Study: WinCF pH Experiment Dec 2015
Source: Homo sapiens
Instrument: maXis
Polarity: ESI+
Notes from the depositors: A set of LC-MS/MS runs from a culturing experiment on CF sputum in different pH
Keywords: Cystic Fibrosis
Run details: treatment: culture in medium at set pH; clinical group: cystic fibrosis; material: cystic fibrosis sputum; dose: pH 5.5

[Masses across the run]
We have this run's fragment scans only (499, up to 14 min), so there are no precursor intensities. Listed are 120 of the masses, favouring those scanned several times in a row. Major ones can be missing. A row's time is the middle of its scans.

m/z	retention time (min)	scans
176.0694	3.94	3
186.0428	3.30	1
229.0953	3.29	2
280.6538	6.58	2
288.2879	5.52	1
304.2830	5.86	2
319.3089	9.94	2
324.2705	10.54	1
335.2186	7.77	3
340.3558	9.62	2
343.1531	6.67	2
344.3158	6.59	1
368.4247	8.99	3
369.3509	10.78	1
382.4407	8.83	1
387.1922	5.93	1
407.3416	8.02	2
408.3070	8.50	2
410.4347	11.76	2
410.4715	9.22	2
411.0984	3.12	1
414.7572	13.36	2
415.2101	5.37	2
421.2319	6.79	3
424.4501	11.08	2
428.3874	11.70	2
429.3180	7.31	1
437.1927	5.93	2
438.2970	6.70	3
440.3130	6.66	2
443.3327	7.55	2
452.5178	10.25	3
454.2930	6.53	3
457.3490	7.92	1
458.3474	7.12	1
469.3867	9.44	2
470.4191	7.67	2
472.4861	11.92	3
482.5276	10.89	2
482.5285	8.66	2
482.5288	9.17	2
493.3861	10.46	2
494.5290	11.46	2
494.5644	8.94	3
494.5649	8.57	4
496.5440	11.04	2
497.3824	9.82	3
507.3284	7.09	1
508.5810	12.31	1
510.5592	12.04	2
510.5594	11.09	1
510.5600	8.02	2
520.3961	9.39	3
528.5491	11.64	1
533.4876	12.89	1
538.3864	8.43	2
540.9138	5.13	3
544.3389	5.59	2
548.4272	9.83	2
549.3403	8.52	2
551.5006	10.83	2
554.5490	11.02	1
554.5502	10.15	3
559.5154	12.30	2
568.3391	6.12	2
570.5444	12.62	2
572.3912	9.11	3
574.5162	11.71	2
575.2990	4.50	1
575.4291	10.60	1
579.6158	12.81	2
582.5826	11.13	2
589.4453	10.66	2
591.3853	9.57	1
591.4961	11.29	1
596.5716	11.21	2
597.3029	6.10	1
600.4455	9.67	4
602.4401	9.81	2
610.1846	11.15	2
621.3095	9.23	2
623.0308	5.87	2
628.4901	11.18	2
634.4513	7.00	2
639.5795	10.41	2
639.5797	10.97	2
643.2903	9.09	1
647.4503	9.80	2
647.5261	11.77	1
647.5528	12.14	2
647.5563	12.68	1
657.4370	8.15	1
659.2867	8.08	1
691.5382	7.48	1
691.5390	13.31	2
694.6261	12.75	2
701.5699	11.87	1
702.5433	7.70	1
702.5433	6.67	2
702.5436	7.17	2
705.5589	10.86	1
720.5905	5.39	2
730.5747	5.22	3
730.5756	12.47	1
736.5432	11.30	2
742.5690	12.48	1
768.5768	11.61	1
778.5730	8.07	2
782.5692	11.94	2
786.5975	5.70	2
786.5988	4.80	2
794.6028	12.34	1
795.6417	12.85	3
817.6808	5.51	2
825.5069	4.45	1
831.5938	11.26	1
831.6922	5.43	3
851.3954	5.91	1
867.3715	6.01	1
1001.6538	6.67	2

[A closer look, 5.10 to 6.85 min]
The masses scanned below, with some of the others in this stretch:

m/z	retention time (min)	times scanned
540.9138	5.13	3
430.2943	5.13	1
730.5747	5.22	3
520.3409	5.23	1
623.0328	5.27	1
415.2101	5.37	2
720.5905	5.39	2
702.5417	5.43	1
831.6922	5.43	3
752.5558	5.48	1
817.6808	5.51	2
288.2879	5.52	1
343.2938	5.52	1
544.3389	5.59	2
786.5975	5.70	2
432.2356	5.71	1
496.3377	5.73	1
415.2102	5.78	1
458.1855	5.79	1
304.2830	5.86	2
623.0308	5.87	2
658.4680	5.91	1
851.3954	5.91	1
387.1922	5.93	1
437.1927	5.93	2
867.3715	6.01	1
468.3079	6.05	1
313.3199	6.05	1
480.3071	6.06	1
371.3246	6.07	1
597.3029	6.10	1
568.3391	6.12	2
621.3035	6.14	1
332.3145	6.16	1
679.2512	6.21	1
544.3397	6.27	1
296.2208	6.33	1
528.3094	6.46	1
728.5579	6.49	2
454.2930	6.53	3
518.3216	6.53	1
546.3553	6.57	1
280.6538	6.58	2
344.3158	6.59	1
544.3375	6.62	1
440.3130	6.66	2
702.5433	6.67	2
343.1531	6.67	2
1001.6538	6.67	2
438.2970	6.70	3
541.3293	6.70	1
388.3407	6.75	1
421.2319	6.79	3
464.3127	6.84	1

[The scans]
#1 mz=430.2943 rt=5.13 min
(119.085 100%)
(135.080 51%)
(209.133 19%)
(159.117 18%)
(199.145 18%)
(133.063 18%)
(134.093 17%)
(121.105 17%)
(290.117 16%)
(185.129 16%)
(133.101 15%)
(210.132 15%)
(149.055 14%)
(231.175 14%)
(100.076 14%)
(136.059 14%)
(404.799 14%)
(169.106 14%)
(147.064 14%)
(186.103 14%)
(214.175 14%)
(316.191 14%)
Best ion formula, uncertain: C26H40NO4+. This scan alone may not settle the call.

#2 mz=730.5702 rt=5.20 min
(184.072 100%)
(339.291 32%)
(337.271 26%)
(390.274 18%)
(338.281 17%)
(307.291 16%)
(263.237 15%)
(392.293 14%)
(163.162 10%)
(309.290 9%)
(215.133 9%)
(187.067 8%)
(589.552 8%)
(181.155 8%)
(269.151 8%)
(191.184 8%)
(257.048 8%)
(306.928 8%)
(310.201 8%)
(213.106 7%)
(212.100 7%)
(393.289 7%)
The ion is C41H81NO7P+. Confidence 0.97.
Peak formulas, by exact mass: 589.552 C39H73O3+; 390.274 C20H41NO4P+; 339.291 C24H37N+•; 337.271 C21H37O3+; 310.201 C17H28NO4+; 263.237 C18H31O+

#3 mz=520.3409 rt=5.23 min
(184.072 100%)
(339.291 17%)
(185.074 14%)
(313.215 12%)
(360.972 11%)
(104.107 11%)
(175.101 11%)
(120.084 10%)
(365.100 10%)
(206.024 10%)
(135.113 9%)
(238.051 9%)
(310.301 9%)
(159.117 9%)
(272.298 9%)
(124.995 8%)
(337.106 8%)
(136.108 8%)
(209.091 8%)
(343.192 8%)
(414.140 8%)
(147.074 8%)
Low-mass fragments fit 159.117 C12H15+, 104.107 C5H14NO+. No confident formula. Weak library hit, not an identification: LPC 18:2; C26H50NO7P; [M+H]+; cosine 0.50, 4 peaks.

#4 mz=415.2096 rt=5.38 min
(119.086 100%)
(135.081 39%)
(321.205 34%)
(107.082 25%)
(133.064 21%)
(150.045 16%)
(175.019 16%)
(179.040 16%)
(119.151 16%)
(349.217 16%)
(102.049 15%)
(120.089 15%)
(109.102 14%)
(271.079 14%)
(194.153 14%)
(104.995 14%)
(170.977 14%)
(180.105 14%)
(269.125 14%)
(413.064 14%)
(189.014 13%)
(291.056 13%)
Tentatively Dimethyldibenzylidene sorbitol, Cc1ccc(C2OC3COC(c4ccc(C)c(C)c4)OC3C(C(O)CO)O2)cc1C or a related isomer (C24H30O6, [M+H]+). Much of the strong signal is not assigned to this ion.

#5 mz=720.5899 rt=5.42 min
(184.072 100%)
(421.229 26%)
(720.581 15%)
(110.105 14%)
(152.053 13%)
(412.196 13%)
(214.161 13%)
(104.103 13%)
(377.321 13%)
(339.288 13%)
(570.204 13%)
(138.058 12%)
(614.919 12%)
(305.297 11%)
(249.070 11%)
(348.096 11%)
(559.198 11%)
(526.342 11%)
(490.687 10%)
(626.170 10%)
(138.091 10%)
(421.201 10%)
Level 3: PC O-32:0 | C40H82NO7P | [M+H]+.
Peak formulas, by exact mass: 720.581 C40H83NO7P+ (precursor); 377.321 C28H41+; 339.288 C21H39O3+; 138.091 C8H12NO+

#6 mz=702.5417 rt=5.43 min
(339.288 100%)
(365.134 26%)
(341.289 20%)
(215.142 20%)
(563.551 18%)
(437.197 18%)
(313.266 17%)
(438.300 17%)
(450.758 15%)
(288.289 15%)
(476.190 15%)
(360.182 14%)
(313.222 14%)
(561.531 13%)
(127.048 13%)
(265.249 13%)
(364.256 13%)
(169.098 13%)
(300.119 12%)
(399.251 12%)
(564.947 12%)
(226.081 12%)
Best ion formula, uncertain: C39H77NO7P+. Confidence 0.57.
Peak formulas, by exact mass: 561.531 C34H74O3P+; 360.182 C21H29O3P+•; 339.288 C21H39O3+; 300.119 C10H23NO7P+; 288.289 C17H38NO2+; 215.142 C15H19O+; 169.098 C6H18O3P+

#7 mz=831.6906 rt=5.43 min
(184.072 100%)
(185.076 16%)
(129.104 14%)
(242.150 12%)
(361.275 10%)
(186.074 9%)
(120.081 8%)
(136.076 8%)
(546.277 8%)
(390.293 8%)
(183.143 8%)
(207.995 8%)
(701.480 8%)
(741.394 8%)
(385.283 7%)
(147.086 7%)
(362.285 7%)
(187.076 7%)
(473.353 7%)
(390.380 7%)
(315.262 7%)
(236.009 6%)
Tentatively the lipid SM 42:0;O4 (C47H97N2O8P, [M+H-H2O]+). Confidence 0.64.
Peak formulas, by exact mass: 362.285 C26H36N+; 315.262 C17H35N2O3+; 242.150 C9H25NO4P+; 187.076 C12H11O2+; 136.076 C8H10NO+; 120.081 C8H10N+

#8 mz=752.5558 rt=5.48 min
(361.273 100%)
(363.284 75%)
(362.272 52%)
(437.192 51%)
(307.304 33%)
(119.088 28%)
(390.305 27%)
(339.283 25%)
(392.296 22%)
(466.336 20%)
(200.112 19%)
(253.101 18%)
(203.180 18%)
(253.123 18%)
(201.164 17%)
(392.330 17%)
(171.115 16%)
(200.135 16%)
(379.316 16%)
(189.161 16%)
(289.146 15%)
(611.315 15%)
Best ion formula, uncertain: C43H79NO7P+.

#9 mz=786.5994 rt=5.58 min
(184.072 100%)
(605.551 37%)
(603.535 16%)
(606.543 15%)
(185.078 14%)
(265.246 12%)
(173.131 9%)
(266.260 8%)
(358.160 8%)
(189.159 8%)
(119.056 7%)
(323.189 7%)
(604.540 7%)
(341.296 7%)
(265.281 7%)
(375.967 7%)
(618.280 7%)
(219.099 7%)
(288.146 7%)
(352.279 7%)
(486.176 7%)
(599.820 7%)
[M+H]+ of PC 36:2, C44H84NO8P (rule-based lipid annotation).
Peak formulas, by exact mass: 606.543 C38H72NO4+; 219.099 C13H15O3+; 173.131 C13H17+

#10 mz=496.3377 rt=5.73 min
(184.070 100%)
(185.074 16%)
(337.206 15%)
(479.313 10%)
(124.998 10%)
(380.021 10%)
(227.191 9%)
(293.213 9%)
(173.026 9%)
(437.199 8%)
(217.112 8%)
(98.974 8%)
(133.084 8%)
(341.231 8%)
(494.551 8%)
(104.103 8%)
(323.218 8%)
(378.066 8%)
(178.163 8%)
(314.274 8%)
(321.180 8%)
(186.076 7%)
The ion is C24H51NO7P+.

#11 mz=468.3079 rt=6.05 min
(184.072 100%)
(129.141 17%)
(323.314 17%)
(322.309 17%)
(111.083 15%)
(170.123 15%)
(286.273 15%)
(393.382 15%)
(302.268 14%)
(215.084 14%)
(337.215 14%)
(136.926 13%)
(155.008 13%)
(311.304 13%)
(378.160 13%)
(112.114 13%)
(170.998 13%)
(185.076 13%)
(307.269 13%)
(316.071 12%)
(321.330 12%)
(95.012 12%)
[M+H]+ of LPC 14:0, C22H46NO7P (rule-based lipid annotation).
Peak formulas, by exact mass: 322.309 C21H40NO+; 302.268 C17H36NO3+; 286.273 C17H36NO2+; 95.012 C5H3O2+

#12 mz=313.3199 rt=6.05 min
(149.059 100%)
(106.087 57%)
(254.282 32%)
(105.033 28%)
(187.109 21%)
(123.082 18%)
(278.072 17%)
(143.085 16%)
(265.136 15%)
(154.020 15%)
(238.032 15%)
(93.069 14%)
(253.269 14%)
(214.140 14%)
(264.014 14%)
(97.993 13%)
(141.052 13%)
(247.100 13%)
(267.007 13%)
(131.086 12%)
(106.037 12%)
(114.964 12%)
Low-mass fragments fit 106.087 C4H12NO2+. No confident formula. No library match.

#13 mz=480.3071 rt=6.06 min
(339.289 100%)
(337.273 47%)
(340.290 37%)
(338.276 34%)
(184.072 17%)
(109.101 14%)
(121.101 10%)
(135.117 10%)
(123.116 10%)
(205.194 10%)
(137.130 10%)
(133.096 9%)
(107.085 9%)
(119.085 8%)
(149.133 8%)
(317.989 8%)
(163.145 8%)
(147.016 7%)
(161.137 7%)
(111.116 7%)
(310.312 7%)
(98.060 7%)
The ion is C23H47NO7P+. Confidence 0.97.
Peak formulas, by exact mass: 339.289 C21H39O3+; 337.273 C21H37O3+; 205.194 C15H25+; 149.133 C11H17+; 135.117 C10H15+; 123.116 C9H15+; 121.101 C9H13+; 119.085 C9H11+; 111.116 C8H15+; 109.101 C8H13+; 107.085 C8H11+; 98.060 C5H8NO+

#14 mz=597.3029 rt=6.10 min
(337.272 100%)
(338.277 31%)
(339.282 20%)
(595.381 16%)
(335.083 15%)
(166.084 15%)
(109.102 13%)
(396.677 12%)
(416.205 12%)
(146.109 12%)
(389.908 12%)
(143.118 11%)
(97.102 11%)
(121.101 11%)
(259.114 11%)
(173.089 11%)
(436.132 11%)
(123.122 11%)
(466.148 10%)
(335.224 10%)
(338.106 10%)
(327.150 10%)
Best ion formula, uncertain: C27H50O12P+. This scan alone may not settle the call.

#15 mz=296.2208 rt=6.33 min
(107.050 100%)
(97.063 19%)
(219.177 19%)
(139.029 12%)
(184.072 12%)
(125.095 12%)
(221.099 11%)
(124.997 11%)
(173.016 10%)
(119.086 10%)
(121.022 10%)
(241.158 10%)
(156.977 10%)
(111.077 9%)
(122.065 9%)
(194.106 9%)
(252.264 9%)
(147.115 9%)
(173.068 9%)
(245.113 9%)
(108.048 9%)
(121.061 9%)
Best ion formula, uncertain: C17H30NO3+. Confidence 0.90.
Peak formulas, by exact mass: 147.115 C11H15+; 125.095 C8H13O+; 119.086 C9H11+; 107.050 C7H7O+

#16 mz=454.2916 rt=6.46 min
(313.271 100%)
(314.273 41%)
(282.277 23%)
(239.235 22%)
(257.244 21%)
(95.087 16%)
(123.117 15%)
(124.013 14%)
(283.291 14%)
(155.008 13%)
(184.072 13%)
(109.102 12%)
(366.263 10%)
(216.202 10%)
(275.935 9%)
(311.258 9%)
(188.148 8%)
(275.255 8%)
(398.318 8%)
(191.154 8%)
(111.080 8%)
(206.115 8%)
The ion is C21H45NO7P+. Confidence 0.99. Likely class: Glycerophospholipids.
Peak formulas, by exact mass: 366.263 C21H36NO4+; 313.271 C19H37O3+; 311.258 C19H35O3+; 282.277 C18H36NO+; 239.235 C16H31O+; 123.117 C9H15+; 111.080 C7H11O+

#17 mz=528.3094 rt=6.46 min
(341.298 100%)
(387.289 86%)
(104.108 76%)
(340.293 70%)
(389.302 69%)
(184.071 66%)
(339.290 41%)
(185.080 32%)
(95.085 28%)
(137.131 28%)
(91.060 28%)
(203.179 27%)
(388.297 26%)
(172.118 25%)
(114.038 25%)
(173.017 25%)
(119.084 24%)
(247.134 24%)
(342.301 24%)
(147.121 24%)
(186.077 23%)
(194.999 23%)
Neutral losses: C2H8NO4P to 387.289. Low-mass fragments fit 172.118 C6H14N5O+. No confident formula. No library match.

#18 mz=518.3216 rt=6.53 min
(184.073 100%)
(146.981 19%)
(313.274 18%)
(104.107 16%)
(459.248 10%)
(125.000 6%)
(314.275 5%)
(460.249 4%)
The ion is C24H50NNaO7P+. Confidence 1.00. Likely class: Glycerophospholipids.
Peak formulas, by exact mass: 459.248 C21H41NaO7P+ loss of C3H9N; 313.274 C19H37O3+; 146.981 C2H5NaO4P+; 104.107 C5H14NO+

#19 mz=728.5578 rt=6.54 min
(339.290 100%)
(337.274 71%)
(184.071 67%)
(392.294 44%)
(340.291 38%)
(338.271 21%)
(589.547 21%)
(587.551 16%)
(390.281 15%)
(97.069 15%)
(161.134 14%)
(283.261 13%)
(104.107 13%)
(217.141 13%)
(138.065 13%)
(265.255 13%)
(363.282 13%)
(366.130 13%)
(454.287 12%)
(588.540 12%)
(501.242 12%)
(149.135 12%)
Best ion formula, uncertain: C41H79NO7P+. Confidence 0.57.
Peak formulas, by exact mass: 587.551 C36H76O3P+; 392.294 C27H38NO+; 339.290 C21H39O3+; 337.274 C21H37O3+; 283.261 C18H35O2+; 217.141 C11H21O4+; 104.107 C5H14NO+

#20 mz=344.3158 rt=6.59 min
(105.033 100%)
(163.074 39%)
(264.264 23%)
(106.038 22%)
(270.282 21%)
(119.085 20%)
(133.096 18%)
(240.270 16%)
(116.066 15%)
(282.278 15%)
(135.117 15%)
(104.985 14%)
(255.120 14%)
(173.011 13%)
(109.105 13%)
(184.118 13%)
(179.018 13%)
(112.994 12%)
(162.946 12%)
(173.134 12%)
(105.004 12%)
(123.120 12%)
Best ion formula, uncertain: C20H42NO3+. This scan alone may not settle the call.

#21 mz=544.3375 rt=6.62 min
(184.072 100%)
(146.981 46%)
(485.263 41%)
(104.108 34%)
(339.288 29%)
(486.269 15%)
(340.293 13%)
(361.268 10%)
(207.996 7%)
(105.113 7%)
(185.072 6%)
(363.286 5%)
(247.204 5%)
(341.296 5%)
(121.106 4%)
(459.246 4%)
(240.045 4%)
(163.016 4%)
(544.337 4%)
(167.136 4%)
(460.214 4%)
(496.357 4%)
The ion is C26H52NNaO7P+. Confidence 0.95.
Peak formulas, by exact mass: 544.337 C26H52NNaO7P+ (precursor); 485.263 C23H43NaO7P+ loss of C3H9N; 459.246 C21H41NaO7P+ loss of C5H11N; 361.268 C21H38NaO3+; 247.204 C17H27O+; 207.996 C3H8NNaO6P+; 146.981 C2H5NaO4P+

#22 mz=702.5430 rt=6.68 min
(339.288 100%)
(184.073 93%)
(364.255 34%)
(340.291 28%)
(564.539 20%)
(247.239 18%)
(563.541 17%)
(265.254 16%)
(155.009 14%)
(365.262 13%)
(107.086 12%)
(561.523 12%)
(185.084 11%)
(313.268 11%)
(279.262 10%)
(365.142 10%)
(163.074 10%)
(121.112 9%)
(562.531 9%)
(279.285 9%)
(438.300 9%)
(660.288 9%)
Formula only (level 4): ion C39H77NO7P+; adduct uncertain.
Peak formulas, by exact mass: 563.541 C37H71O3+; 562.531 C33H73NO3P+; 561.523 C37H69O3+; 339.288 C21H39O3+; 247.239 C18H31+; 185.084 C12H11NO+•; 163.074 C10H11O2+; 107.086 C8H11+

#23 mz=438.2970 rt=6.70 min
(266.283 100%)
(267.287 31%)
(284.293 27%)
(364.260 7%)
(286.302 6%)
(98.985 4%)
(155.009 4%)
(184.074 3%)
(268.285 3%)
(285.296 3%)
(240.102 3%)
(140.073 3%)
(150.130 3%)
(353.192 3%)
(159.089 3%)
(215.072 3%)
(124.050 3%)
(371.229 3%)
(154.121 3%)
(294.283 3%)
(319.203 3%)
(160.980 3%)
Likely formula C21H44NO6P ([M+H]+, ion C21H45NO6P+). Confidence 0.93.
Peak formulas, by exact mass: 364.260 C18H39NO4P+ loss of C3H6O2; 284.293 C18H38NO+; 266.283 C18H36N+; 98.985 H4O4P+

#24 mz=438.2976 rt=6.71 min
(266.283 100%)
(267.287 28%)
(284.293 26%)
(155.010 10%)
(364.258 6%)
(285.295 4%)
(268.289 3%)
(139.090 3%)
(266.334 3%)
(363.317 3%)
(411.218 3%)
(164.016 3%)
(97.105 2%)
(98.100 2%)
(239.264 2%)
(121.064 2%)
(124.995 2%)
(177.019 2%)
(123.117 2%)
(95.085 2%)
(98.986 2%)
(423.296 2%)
Likely formula C21H44NO6P ([M+H]+, ion C21H45NO6P+). Confidence 0.94.
Peak formulas, by exact mass: 364.258 C18H39NO4P+ loss of C3H6O2; 284.293 C18H38NO+; 266.283 C18H36N+; 155.010 C3H8O5P+

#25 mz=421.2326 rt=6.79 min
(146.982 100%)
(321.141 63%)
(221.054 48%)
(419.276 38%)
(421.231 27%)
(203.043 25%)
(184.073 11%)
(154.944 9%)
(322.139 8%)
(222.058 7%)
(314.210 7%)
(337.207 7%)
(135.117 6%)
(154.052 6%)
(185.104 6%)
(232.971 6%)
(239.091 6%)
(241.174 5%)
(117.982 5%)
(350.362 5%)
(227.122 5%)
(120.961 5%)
[M+Na]+ of C18H39O7P. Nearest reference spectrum Tri(butoxyethyl)phosphate, C(CCC)OCCOP(=O)(OCCOCCCC)OCCOCCCC; the fit is partial, so an isomer is as likely.
Peak formulas, by exact mass: 421.231 C18H39NaO7P+ (precursor); 321.141 C12H27NaO6P+; 221.054 C6H15NaO5P+; 203.043 C6H13NaO4P+; 146.982 C2H5NaO4P+

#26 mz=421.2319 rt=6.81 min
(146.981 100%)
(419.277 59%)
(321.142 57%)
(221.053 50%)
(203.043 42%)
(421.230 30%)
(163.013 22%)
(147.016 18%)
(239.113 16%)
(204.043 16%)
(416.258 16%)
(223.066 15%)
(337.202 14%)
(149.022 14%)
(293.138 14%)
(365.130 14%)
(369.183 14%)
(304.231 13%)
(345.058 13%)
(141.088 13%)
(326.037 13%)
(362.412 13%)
Tentatively Tri(butoxyethyl)phosphate, CCCCOCCOP(=O)(OCCOCCCC)OCCOCCCC (C18H39O7P, [M+Na]+).

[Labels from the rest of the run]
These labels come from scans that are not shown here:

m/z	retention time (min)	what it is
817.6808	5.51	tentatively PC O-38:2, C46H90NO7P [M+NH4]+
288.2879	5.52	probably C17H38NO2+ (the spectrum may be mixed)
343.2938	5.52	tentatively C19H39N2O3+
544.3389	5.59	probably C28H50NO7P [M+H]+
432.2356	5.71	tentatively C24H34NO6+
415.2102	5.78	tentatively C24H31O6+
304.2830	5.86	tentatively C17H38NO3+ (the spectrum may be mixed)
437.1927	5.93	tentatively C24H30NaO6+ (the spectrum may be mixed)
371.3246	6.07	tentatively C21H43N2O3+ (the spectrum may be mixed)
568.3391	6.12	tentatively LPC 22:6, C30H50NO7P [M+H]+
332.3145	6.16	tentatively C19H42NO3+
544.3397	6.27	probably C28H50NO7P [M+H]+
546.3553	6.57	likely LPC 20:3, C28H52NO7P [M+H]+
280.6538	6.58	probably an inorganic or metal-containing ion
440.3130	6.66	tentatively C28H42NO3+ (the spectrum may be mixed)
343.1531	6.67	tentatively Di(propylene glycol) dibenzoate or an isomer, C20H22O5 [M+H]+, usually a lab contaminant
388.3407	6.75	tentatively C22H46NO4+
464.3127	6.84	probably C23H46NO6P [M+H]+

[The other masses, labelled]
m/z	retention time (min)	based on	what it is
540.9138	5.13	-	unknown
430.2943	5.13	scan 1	tentatively C26H40NO4+
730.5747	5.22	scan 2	C41H81NO7P+
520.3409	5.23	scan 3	unknown
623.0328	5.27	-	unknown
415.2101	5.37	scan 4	tentatively Dimethyldibenzylidene sorbitol or an isomer, C24H30O6 [M+H]+ (the spectrum may be mixed)
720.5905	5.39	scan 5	PC O-32:0, C40H82NO7P [M+H]+
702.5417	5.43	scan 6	tentatively C39H77NO7P+
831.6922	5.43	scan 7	tentatively SM 42:0;O4, C47H97N2O8P [M+H-H2O]+
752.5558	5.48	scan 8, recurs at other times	tentatively C43H79NO7P+ (perhaps background, or a peak's tail)
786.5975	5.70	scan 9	PC 36:2, C44H84NO8P [M+H]+
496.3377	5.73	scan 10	probably C24H51NO7P+
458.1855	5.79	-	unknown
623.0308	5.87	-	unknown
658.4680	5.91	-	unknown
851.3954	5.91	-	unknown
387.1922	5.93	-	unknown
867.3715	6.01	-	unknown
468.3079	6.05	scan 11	LPC 14:0, C22H46NO7P [M+H]+
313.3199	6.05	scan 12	unknown
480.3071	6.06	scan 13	C23H47NO7P+
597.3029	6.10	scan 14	tentatively C27H50O12P+
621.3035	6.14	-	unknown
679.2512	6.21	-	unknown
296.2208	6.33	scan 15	tentatively C17H30NO3+
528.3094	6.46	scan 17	unknown
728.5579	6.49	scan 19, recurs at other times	tentatively C41H79NO7P+ (perhaps background, or a peak's tail)
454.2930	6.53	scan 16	C21H45NO7P+
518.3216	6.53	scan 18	C24H50NNaO7P+
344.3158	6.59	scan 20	tentatively C20H42NO3+
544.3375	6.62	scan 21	C26H52NNaO7P+
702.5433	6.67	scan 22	C39H77NO7P+
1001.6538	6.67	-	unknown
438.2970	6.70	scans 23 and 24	probably C21H44NO6P [M+H]+
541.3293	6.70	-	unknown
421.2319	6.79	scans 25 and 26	tentatively Tri(butoxyethyl)phosphate or an isomer, C18H39O7P [M+Na]+, usually a lab contaminant